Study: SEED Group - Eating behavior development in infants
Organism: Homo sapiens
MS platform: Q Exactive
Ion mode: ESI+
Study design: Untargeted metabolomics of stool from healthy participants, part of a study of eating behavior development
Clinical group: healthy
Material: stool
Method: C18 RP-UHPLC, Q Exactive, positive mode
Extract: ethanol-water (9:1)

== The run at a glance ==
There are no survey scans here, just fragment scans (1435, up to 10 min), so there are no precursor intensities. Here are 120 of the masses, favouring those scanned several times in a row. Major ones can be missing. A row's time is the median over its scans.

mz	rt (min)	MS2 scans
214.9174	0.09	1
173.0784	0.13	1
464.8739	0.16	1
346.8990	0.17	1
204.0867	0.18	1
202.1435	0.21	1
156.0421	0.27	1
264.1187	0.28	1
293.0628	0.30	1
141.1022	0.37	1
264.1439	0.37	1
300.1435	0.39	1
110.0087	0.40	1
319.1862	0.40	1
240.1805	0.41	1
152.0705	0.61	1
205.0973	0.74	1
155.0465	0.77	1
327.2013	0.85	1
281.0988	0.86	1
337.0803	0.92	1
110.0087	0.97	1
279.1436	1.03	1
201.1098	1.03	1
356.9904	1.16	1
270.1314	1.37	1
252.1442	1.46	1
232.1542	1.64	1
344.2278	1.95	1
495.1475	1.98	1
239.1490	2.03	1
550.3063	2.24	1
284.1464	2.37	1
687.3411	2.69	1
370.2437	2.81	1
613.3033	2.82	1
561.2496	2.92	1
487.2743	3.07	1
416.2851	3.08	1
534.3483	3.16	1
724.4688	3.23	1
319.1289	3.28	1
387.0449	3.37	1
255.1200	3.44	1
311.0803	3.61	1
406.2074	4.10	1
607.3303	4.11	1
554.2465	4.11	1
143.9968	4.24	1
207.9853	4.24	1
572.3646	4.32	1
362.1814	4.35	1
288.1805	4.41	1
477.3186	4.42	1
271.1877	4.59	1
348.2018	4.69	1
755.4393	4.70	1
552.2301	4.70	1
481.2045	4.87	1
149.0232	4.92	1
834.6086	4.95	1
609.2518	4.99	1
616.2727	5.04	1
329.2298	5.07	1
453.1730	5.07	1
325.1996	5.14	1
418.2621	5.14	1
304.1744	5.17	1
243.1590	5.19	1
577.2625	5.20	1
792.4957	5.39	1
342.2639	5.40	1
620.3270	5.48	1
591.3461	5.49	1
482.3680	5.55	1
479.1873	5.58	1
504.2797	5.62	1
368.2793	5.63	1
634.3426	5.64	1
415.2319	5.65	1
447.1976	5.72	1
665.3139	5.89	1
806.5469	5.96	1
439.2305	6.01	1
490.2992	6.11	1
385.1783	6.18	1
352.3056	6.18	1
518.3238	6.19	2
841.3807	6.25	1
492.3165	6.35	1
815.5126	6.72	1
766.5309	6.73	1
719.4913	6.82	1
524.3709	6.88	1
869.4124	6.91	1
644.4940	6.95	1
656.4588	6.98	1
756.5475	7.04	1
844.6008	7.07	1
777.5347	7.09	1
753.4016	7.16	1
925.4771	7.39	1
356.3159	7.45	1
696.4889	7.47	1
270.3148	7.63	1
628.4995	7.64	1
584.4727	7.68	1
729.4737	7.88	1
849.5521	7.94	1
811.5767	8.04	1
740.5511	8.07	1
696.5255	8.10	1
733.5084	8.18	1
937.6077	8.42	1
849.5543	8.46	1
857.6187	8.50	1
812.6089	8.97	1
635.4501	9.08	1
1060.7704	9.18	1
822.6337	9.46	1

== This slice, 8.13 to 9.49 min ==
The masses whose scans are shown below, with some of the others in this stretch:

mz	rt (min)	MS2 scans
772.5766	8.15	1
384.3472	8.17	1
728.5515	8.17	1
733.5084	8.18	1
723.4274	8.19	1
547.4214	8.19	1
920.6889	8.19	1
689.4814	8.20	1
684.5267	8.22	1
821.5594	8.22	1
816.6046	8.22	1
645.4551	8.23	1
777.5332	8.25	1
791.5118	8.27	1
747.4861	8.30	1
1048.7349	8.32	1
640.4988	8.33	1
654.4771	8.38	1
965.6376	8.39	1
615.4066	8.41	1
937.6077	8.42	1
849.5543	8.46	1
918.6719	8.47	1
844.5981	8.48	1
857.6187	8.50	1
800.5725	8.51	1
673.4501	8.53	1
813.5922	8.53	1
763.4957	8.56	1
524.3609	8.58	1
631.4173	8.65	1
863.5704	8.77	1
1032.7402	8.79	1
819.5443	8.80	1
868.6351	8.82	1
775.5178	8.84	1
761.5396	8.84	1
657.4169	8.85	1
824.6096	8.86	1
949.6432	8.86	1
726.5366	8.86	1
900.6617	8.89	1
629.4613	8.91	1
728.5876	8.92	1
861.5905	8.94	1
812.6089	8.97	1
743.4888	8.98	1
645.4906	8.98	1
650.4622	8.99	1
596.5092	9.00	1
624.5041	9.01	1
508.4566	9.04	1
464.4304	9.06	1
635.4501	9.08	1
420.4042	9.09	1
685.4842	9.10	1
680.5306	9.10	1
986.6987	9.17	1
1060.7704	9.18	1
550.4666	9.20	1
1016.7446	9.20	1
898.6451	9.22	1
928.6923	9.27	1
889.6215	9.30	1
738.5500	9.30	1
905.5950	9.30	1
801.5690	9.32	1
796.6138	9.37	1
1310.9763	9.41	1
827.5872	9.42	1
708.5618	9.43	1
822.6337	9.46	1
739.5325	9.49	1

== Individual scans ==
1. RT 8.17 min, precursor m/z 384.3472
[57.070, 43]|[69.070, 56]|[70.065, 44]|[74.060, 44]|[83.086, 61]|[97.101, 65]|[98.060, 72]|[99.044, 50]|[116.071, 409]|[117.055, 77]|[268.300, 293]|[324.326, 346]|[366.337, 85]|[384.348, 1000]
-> Likely formula C23H45NO3 ([M+H]+, ion C23H46NO3+). (p = 0.76).
Fragment ions:
  57.070: C4H9+
  69.070: C5H9+
  70.065: C4H8N+
  74.060: C3H8NO+
  83.086: C6H11+
  97.101: C7H13+
  98.060: C5H8NO+
  99.044: C5H7O2+
  116.071: C5H10NO2+
  117.055: C5H9O3+
  268.300: C18H38N+
  324.326: C21H42NO+ (C2H4O2 lost)
  366.337: C23H44NO2+ (H2O lost)
  384.348: precursor

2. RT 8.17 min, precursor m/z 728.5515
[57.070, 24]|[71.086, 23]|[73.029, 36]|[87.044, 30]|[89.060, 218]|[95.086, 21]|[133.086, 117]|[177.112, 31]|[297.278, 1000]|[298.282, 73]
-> Likely formula C37H74O12 ([M+NH4]+, ion C37H78NO12+). (p = 0.87).
Fragment ions:
  89.060: C4H9O2+
  297.278: C19H37O2+
Candidates for C37H74O12 [M+NH4]+, with the chance of each:
  0.19 CCCCCCCCCCCCCCCCC(=O)OCCOCCOCCOCCOCCOCCOCCOCCOCCOCCO (in silico)
  0.81 other

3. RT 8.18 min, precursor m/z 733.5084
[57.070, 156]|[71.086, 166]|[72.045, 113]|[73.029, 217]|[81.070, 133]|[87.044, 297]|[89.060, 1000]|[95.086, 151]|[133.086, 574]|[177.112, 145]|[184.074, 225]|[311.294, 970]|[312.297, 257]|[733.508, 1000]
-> Appears at about the same time as scan 2, and the two masses fit one molecule, C37H74O12, as [M+NH4]+ there and [M+Na]+ here. So this ion is probably C37H74NaO12+.
Fragment ions:
  57.070: C4H9+
  71.086: C5H11+
  73.029: C3H5O2+
  81.070: C6H9+
  87.044: C4H7O2+
  89.060: C4H9O2+
  95.086: C7H11+
  177.112: C8H17O4+
  311.294: C20H39O2+
  733.508: precursor

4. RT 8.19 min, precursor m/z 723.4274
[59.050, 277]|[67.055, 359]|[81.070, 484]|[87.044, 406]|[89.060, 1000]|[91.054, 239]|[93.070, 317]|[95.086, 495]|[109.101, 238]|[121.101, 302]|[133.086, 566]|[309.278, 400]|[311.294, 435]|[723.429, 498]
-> Low-mass fragments fit 121.101 C9H13+, 109.101 C8H13+, 95.086 C7H11+, 93.070 C7H9+, 91.054 C7H7+, 89.060 C4H9O2+, 87.044 C4H7O2+, 81.070 C6H9+, 67.055 C5H7+, 59.050 C3H7O+. Often a marker: 91.054 (benzyl or tropylium), 89.060 (polyethylene glycol unit); isomers are possible. Tentative formulas, best first: C34H63N2O14+, score 0.28.

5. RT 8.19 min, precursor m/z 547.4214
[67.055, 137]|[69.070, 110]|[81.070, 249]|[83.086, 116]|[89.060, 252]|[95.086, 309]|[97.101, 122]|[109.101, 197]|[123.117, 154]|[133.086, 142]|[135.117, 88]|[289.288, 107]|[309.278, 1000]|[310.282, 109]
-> [M+H]+ of C30H58O8; a weak lead is CCCCCCCCC=CCCCCCCCC(=O)OCCOCCOCCOCCOCCOCCO or something close to it. (p = 0.55).
Fragment ions:
  67.055: C5H7+
  69.070: C5H9+
  81.070: C6H9+
  83.086: C6H11+
  95.086: C7H11+
  97.101: C7H13+
  109.101: C8H13+
  123.117: C9H15+
  135.117: C10H15+
  289.288: C21H37+
  309.278: C20H37O2+

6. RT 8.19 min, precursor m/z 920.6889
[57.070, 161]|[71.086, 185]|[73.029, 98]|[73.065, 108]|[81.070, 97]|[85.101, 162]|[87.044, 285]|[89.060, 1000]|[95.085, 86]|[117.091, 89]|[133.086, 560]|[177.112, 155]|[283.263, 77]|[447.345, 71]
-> [M+NH4]+ of C46H94O16; a weak lead is CCCCCCCCCCCCCCCCOCCOCCOCCOCCOCCOCCOCCOCCOCCOCCOCCOCCOCCOCCOCCO or something close to it. (p = 0.51). Class: Organooxygen compounds. A better scan would help confirm this.
Fragment ions:
  57.070: C4H9+
  71.086: C5H11+
  73.029: C3H5O2+
  73.065: C4H9O+
  81.070: C6H9+
  85.101: C6H13+
  87.044: C4H7O2+
  89.060: C4H9O2+
  95.085: C7H11+
  117.091: C6H13O2+
  177.112: C8H17O4+
  283.263: C18H35O2+
  447.345: C28H47O4+
Candidates for C46H94O16 [M+NH4]+, with the chance of each:
  0.30 CCCCCCCCCCCCCCCCOCCOCCOCCOCCOCCOCCOCCOCCOCCOCCOCCOCCOCCOCCOCCO
  0.70 other

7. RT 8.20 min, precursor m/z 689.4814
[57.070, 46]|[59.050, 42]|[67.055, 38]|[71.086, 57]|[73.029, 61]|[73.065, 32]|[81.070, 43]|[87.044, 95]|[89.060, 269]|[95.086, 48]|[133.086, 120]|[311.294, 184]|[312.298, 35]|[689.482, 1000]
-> Low-mass fragments fit 95.086 C7H11+, 89.060 C4H9O2+, 87.044 C4H7O2+, 81.070 C6H9+, 73.065 C4H9O+, 73.029 C3H5O2+, 71.086 C5H11+, 67.055 C5H7+, 59.050 C3H7O+, 57.070 C4H9+. Often a marker: 89.060 (polyethylene glycol unit); isomers are possible.

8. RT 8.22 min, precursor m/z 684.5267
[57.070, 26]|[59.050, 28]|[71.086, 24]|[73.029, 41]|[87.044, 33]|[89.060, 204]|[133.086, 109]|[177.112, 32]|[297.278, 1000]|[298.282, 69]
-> Low-mass fragments fit 89.060 C4H9O2+. Often a marker: 89.060 (polyethylene glycol unit); isomers are possible.

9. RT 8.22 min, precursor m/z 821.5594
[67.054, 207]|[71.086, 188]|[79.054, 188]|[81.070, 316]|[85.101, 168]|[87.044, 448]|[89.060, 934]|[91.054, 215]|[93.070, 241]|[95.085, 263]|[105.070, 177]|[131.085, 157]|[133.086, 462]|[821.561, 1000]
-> Likely formula C41H82O14 ([M+Na]+, ion C41H82NaO14+). This ion alone may not settle the call. (p = 0.70).
Fragment ions:
  67.054: C5H7+
  71.086: C5H11+
  79.054: C6H7+
  81.070: C6H9+
  85.101: C6H13+
  87.044: C4H7O2+
  89.060: C4H9O2+
  91.054: C7H7+
  93.070: C7H9+
  95.085: C7H11+
  105.070: C8H9+
  131.085: C10H11+
  821.561: precursor

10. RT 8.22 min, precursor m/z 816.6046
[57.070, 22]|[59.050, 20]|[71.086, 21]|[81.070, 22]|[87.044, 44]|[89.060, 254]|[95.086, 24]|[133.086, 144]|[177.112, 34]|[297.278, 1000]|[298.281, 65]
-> Elutes with scan 9, and the two masses fit one molecule, C41H82O14, as [M+Na]+ there and [M+NH4]+ here. The ion is then C41H86NO14+.
Fragment ions:
  87.044: C4H7O2+
  89.060: C4H9O2+
  297.278: C19H37O2+
Candidates for C41H82O14 [M+NH4]+, with the chance of each:
  0.19 CCCCCCCCCCCCCCCCC(=O)OCCOCCOCCOCCOCCOCCOCCOCCOCCOCCOCCOCCO (in silico)
  0.81 other

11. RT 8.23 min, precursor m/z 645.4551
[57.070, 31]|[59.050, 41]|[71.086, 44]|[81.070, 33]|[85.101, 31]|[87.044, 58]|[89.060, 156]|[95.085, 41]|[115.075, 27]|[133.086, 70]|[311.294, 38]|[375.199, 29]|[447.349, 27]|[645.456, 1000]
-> Likely formula C33H66O10 ([M+Na]+, ion C33H66NaO10+). This ion alone may not settle the call. (p = 0.83).
Fragment ions:
  57.070: C4H9+
  59.050: C3H7O+
  71.086: C5H11+
  81.070: C6H9+
  85.101: C6H13+
  87.044: C4H7O2+
  89.060: C4H9O2+
  95.085: C7H11+
  115.075: C6H11O2+
  311.294: C20H39O2+
  375.199: C16H32NaO8+
  645.456: precursor

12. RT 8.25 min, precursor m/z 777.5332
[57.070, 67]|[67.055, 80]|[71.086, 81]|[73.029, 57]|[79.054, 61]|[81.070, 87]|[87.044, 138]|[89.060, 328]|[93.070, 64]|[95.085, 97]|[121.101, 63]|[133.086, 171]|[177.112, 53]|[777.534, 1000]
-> Ion formula probably C39H78NaO13+. This ion alone may not settle the call. (p = 0.71).
Fragment ions:
  57.070: C4H9+
  67.055: C5H7+
  71.086: C5H11+
  73.029: C3H5O2+
  79.054: C6H7+
  81.070: C6H9+
  87.044: C4H7O2+
  89.060: C4H9O2+
  93.070: C7H9+
  95.085: C7H11+
  121.101: C9H13+
  177.112: C8H17O4+
  777.534: precursor

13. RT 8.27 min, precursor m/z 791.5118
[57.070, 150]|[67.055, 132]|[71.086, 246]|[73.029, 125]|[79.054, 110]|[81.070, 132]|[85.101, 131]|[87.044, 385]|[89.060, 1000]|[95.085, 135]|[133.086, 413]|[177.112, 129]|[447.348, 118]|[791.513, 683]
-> Low-mass fragments fit 95.085 C7H11+, 89.060 C4H9O2+, 87.044 C4H7O2+, 85.101 C6H13+, 81.070 C6H9+, 79.054 C6H7+, 73.029 C3H5O2+, 71.086 C5H11+, 67.055 C5H7+, 57.070 C4H9+. Often a marker: 89.060 (polyethylene glycol unit); isomers are possible.

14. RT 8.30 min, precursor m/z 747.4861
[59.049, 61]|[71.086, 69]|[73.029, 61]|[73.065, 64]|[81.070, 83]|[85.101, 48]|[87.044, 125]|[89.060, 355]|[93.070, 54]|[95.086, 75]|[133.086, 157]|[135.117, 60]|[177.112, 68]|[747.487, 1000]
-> Ion formula probably C37H72NaO13+. This ion alone may not settle the call. (p = 0.58).
Fragment ions:
  59.049: C3H7O+
  71.086: C5H11+
  73.029: C3H5O2+
  73.065: C4H9O+
  81.070: C6H9+
  85.101: C6H13+
  87.044: C4H7O2+
  89.060: C4H9O2+
  93.070: C7H9+
  95.086: C7H11+
  135.117: C10H15+
  177.112: C8H17O4+
  747.487: precursor

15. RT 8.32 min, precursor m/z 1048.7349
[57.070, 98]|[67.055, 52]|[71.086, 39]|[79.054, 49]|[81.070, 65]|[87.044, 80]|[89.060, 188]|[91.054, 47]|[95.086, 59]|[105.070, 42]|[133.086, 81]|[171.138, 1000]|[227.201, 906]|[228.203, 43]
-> Likely formula C52H102O19 ([M+NH4]+, ion C52H106NO19+). (p = 0.78).
Fragment ions:
  57.070: C4H9+
  67.055: C5H7+
  79.054: C6H7+
  81.070: C6H9+
  87.044: C4H7O2+
  89.060: C4H9O2+
  91.054: C7H7+
  95.086: C7H11+
  105.070: C8H9+
  171.138: C10H19O2+
  227.201: C14H27O2+
Candidates for C52H102O19 [M+NH4]+, with the chance of each:
  0.19 CCCCCCCCCCCC(=O)OCCOCCOCCOCCOCCOCCOCCOCCOCCOCCOCCOCCOCCOCCOCCOCCOC(=O)CCCCCCC (in silico)
  0.81 other

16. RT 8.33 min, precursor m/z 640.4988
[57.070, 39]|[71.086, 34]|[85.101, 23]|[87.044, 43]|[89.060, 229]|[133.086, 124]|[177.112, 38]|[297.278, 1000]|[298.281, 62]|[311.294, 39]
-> Likely formula C33H66O10 ([M+NH4]+, ion C33H70NO10+). (p = 0.95). Class: Fatty Acyls.
Fragment ions:
  87.044: C4H7O2+
  89.060: C4H9O2+
  297.278: C19H37O2+
Candidates for C33H66O10 [M+NH4]+, with the chance of each:
  0.19 CCCCCCCCCCCCCCCCC(=O)OCCOCCOCCOCCOCCOCCOCCOCCO (in silico)
  0.81 other

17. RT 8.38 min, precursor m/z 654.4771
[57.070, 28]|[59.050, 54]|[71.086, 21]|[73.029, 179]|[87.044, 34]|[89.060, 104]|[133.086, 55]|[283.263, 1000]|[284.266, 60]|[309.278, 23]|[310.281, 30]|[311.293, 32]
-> [M+NH4]+ of C33H64O11; a weak lead is CCCCCCCCCCCCCCCC(=O)OCCOCCOCCOCCOCCOCCOCCOCC(=O)OC or something close to it. (p = 0.51).
Fragment ions:
  59.050: C3H7O+
  73.029: C3H5O2+
  89.060: C4H9O2+
  283.263: C18H35O2+

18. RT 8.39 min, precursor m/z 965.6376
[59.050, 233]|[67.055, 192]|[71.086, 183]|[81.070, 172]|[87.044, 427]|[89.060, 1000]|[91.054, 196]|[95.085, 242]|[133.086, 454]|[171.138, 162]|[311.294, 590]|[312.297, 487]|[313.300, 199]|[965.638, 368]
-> Low-mass fragments fit 171.138 C10H19O2+, 95.085 C7H11+, 91.054 C7H7+, 89.060 C4H9O2+, 87.044 C4H7O2+, 81.070 C6H9+, 71.086 C5H11+, 67.055 C5H7+, 59.050 C3H7O+. Often a marker: 91.054 (benzyl or tropylium), 89.060 (polyethylene glycol unit); isomers are possible.

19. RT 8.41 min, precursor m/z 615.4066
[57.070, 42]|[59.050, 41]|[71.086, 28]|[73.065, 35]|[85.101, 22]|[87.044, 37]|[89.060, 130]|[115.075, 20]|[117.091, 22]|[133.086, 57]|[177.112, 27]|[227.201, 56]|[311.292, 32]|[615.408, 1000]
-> Ion formula probably C31H60NaO10+. (p = 0.78).
Fragment ions:
  57.070: C4H9+
  59.050: C3H7O+
  71.086: C5H11+
  73.065: C4H9O+
  85.101: C6H13+
  87.044: C4H7O2+
  89.060: C4H9O2+
  115.075: C6H11O2+
  117.091: C6H13O2+
  177.112: C8H17O4+
  227.201: C14H27O2+
  615.408: precursor

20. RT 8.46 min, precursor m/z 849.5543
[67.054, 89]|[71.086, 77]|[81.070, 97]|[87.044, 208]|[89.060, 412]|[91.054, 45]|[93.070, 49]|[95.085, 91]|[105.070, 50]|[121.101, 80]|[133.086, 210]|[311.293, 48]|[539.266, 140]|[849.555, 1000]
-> Likely formula C42H82O15 ([M+Na]+, ion C42H82NaO15+). (p = 0.93).
Fragment ions:
  67.054: C5H7+
  71.086: C5H11+
  81.070: C6H9+
  87.044: C4H7O2+
  89.060: C4H9O2+
  91.054: C7H7+
  93.070: C7H9+
  95.085: C7H11+
  105.070: C8H9+
  121.101: C9H13+
  311.293: C20H39O2+
  539.266: C22H44NaO13+
  849.555: precursor
Candidates for C42H82O15 [M+Na]+, with the chance of each:
  0.49 CCCCCCCCCCCCCCCCCC(=O)OCCOCCOCCOCCOCCOCCOCCOCCOCCOCCOCCOCC(=O)O
  0.51 other

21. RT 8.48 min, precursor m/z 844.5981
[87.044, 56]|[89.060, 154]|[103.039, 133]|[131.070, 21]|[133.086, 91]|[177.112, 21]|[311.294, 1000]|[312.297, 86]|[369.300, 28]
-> Comes out with scan 20, and together they fit one molecule, C42H82O15, as [M+Na]+ there and [M+NH4]+ here. [M+NH4]+ of C42H82O15; a weak lead is CCCCCCCCCCCCCCCCCC(=O)OCCOCCOCCOCCOCCOCCOCCOCCOCCOCCOCCOCC(=O)O or something close to it. (p = 0.69). Class: Carboxylic acids and derivatives.
Fragment ions:
  87.044: C4H7O2+
  89.060: C4H9O2+
  103.039: C4H7O3+
  311.294: C20H39O2+

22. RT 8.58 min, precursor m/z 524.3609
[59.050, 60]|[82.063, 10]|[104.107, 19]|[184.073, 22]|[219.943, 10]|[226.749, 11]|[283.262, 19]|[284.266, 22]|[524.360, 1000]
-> Low-mass fragments fit 104.107 C5H14NO+, 59.050 C3H7O+. Often a marker: 104.107 (choline); isomers are possible.

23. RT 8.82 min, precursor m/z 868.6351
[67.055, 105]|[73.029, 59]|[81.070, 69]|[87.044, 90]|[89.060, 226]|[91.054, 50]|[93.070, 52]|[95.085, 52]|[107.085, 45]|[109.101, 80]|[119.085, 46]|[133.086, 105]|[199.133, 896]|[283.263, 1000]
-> Low-mass fragments fit 109.101 C8H13+, 95.085 C7H11+, 93.070 C7H9+, 89.060 C4H9O2+, 87.044 C4H7O2+, 81.070 C6H9+, 73.029 C3H5O2+, 67.055 C5H7+. Often a marker: 89.060 (polyethylene glycol unit); isomers are possible.

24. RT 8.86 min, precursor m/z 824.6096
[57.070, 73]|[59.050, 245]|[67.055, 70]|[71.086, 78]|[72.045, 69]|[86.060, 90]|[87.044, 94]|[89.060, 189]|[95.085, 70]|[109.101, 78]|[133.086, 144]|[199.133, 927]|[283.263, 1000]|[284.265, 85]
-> Low-mass fragments fit 109.101 C8H13+, 95.085 C7H11+, 89.060 C4H9O2+, 87.044 C4H7O2+, 86.060 C4H8NO+, 72.045 C3H6NO+, 71.086 C5H11+, 67.055 C5H7+, 59.050 C3H7O+, 57.070 C4H9+. Often a marker: 89.060 (polyethylene glycol unit); isomers are possible.

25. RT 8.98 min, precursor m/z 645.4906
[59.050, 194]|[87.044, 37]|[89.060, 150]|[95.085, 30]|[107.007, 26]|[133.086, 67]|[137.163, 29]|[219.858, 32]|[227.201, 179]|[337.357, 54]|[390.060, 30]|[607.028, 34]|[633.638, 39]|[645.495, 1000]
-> Likely formula C34H70O9 ([M+Na]+, ion C34H70NaO9+). (p = 0.91). Class: Organooxygen compounds. This ion alone may not settle the call.
Fragment ions:
  59.050: C3H7O+
  87.044: C4H7O2+
  95.085: C7H11+
  227.201: C14H27O2+
  645.495: precursor

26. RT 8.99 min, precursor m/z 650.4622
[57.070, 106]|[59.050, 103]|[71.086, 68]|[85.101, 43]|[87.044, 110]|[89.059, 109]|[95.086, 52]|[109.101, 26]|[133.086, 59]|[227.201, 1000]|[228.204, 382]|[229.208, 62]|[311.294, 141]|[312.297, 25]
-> Ion formula probably C37H64NO8+. (p = 0.57).
Fragment ions:
  57.070: C4H9+
  59.050: C3H7O+
  71.086: C5H11+
  85.101: C6H13+
  87.044: C4H7O2+
  95.086: C7H11+
  227.201: C14H27O2+
  311.294: C20H39O2+

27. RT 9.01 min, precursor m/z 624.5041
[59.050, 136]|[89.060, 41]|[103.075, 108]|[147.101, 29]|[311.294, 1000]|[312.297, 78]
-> [M+NH4]+ of C33H66O9; a weak lead is CCCCCCCCCCCCCCCCCC(=O)OCCOCCOCCOCCOCCOCCOCCOC or something close to it. (p = 0.70). Class: Fatty Acyls.
Fragment ions:
  59.050: C3H7O+
  103.075: C5H11O2+
  311.294: C20H39O2+

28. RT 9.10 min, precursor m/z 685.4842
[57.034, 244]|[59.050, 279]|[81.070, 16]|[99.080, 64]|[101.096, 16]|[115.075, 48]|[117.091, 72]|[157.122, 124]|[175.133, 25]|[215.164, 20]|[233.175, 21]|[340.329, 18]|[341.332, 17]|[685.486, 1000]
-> Likely formula C36H70O10 ([M+Na]+, ion C36H70NaO10+). This ion alone may not settle the call. (p = 0.90).
Fragment ions:
  57.034: C3H5O+
  59.050: C3H7O+
  81.070: C6H9+
  99.080: C6H11O+
  101.096: C6H13O+
  115.075: C6H11O2+
  117.091: C6H13O2+
  157.122: C9H17O2+
  175.133: C9H19O3+
  215.164: C12H23O3+
  233.175: C12H25O4+
  685.486: precursor

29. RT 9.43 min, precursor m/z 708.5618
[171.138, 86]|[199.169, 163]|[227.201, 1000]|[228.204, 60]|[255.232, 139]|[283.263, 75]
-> Likely formula C38H74O10 ([M+NH4]+, ion C38H78NO10+). (p = 0.96).
Fragment ions:
  171.138: C10H19O2+
  199.169: C12H23O2+
  227.201: C14H27O2+
  255.232: C16H31O2+
  283.263: C18H35O2+
Candidates for C38H74O10 [M+NH4]+, with the chance of each:
  0.48 CCCCCCCCCCCC(=O)OCCOCCOCCOCCOCCOCCOCCOC(=O)CCCCCCCCCCC
  0.52 other

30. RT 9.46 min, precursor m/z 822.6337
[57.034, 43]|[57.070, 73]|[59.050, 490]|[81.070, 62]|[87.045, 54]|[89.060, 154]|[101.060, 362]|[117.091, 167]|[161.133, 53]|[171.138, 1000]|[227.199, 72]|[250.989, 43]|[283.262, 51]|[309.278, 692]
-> Ion formula probably C44H88NO12+. (p = 0.66).
Fragment ions:
  57.034: C3H5O+
  57.070: C4H9+
  59.050: C3H7O+
  81.070: C6H9+
  87.045: C4H7O2+
  101.060: C5H9O2+
  117.091: C6H13O2+
  161.133: C12H17+
  171.138: C10H19O2+
  283.262: C18H35O2+
  309.278: C20H37O2+

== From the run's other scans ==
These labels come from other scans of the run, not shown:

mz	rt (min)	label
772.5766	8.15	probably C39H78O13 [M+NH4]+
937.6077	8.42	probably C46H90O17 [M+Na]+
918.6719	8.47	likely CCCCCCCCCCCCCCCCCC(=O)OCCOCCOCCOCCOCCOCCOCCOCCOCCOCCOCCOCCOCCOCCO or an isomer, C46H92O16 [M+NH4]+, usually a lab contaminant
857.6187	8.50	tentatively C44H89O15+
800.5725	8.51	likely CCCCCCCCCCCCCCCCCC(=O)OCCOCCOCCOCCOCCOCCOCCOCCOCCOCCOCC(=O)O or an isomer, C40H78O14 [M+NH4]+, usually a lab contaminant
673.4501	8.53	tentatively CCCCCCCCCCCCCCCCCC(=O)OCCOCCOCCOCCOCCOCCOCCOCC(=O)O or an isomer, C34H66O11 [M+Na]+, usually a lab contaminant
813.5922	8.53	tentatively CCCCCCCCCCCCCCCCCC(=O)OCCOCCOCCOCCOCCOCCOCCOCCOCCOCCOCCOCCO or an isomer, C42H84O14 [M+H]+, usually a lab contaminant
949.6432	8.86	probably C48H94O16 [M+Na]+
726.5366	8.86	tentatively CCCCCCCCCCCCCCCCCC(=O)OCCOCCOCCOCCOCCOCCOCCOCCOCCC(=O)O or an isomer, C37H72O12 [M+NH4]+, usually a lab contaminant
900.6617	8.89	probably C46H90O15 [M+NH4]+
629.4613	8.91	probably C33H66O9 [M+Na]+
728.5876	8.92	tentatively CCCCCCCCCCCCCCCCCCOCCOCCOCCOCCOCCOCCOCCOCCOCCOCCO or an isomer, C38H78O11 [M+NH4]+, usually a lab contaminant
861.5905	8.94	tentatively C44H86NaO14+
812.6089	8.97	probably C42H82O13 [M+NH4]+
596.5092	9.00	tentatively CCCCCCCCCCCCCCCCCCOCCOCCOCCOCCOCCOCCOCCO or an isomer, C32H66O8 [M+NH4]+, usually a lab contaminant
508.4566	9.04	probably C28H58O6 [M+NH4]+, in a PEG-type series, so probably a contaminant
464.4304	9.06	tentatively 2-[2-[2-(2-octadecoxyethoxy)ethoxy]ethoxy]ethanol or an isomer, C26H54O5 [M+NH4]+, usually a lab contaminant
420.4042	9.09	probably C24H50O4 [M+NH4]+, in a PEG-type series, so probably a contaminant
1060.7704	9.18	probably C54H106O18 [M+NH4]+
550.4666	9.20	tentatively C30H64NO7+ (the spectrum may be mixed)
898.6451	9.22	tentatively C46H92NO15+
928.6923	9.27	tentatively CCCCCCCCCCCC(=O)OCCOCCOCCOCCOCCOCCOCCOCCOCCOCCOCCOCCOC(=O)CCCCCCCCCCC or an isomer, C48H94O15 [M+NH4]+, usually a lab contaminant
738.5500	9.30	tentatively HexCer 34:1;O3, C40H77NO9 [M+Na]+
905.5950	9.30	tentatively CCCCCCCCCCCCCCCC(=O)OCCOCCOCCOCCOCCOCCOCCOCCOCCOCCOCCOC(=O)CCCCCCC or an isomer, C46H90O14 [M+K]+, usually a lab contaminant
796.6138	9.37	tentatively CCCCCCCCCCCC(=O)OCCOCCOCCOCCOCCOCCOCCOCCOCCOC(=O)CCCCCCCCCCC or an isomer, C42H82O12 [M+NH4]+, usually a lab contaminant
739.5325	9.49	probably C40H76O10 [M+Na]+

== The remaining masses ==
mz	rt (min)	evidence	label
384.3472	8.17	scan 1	probably C23H45NO3 [M+H]+
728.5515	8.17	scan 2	probably C37H74O12 [M+NH4]+
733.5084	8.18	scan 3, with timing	probably [M+Na]+ of the molecule that gives 728.5515 (C37H74O12)
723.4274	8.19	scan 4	unlabelled
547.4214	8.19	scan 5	tentatively CCCCCCCCC=CCCCCCCCC(=O)OCCOCCOCCOCCOCCOCCO or an isomer, C30H58O8 [M+H]+, usually a lab contaminant
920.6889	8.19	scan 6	tentatively CCCCCCCCCCCCCCCCOCCOCCOCCOCCOCCOCCOCCOCCOCCOCCOCCOCCOCCOCCOCCO or an isomer, C46H94O16 [M+NH4]+, usually a lab contaminant
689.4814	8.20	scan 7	unlabelled
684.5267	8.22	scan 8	unlabelled
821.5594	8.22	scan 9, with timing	probably [M+Na]+ of the molecule that gives 816.6046 (C41H82O14)
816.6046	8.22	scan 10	probably C41H82O14 [M+NH4]+
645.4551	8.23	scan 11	probably C33H66O10 [M+Na]+
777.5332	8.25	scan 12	tentatively C39H78NaO13+
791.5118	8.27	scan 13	unlabelled
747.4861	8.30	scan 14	tentatively C37H72NaO13+
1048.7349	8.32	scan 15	probably C52H102O19 [M+NH4]+
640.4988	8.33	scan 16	probably C33H66O10 [M+NH4]+
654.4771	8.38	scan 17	tentatively CCCCCCCCCCCCCCCC(=O)OCCOCCOCCOCCOCCOCCOCCOCC(=O)OC or an isomer, C33H64O11 [M+NH4]+, usually a lab contaminant
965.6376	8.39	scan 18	unlabelled
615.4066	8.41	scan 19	tentatively C31H60NaO10+
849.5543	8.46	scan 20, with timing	probably [M+Na]+ of the molecule that gives 844.5981 (C42H82O15), usually a lab contaminant
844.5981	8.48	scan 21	tentatively CCCCCCCCCCCCCCCCCC(=O)OCCOCCOCCOCCOCCOCCOCCOCCOCCOCCOCCOCC(=O)O or an isomer, C42H82O15 [M+NH4]+, usually a lab contaminant
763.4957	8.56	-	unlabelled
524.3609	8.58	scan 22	unlabelled
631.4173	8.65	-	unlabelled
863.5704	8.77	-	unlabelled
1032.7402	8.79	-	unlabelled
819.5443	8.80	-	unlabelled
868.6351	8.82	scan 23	unlabelled
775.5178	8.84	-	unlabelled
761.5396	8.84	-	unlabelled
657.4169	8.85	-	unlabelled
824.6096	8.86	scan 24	unlabelled
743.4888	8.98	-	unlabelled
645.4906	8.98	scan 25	probably C34H70O9 [M+Na]+
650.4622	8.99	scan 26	tentatively C37H64NO8+
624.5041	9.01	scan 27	tentatively CCCCCCCCCCCCCCCCCC(=O)OCCOCCOCCOCCOCCOCCOCCOC or an isomer, C33H66O9 [M+NH4]+, usually a lab contaminant
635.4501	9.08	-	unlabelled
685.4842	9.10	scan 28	probably C36H70O10 [M+Na]+
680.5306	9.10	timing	probably [M+NH4]+ of the molecule that gives 685.4842 (C36H70O10)
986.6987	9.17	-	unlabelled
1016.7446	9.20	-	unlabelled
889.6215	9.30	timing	probably [M+Na]+ of the molecule that gives 905.5950 (C46H90O14), usually a lab contaminant
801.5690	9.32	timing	probably [M+Na]+ of the molecule that gives 796.6138 (C42H82O12), usually a lab contaminant
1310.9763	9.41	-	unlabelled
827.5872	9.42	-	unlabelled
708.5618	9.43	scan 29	probably C38H74O10 [M+NH4]+
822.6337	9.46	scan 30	tentatively C44H88NO12+

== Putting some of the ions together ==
- At 8.17 min, 2 masses probably come from one molecule, C37H74O12: 728.5515 [M+NH4]+ and 733.5084 [M+Na]+.
- At 8.22 min, 2 masses probably come from one molecule, C41H82O14: 816.6046 [M+NH4]+ and 821.5594 [M+Na]+.
- At 8.48 min, 2 masses probably come from one molecule, tentatively CCCCCCCCCCCCCCCCCC(=O)OCCOCCOCCOCCOCCOCCOCCOCCOCCOCCOCCOCC(=O)O or an isomer (C42H82O15), usually a lab contaminant: 844.5981 [M+NH4]+ and 849.5543 [M+Na]+.
- At 9.10 min, 2 masses probably come from one molecule, C36H70O10: 685.4842 [M+Na]+ and 680.5306 [M+NH4]+.
- At 9.30 min, 2 masses probably come from one molecule, tentatively CCCCCCCCCCCCCCCC(=O)OCCOCCOCCOCCOCCOCCOCCOCCOCCOCCOCCOC(=O)CCCCCCC or an isomer (C46H90O14), usually a lab contaminant: 905.5950 [M+K]+ and 889.6215 [M+Na]+.
- At 9.37 min, 2 masses probably come from one molecule, tentatively CCCCCCCCCCCC(=O)OCCOCCOCCOCCOCCOCCOCCOCCOCCOC(=O)CCCCCCCCCCC or an isomer (C42H82O12), usually a lab contaminant: 796.6138 [M+NH4]+ and 801.5690 [M+Na]+.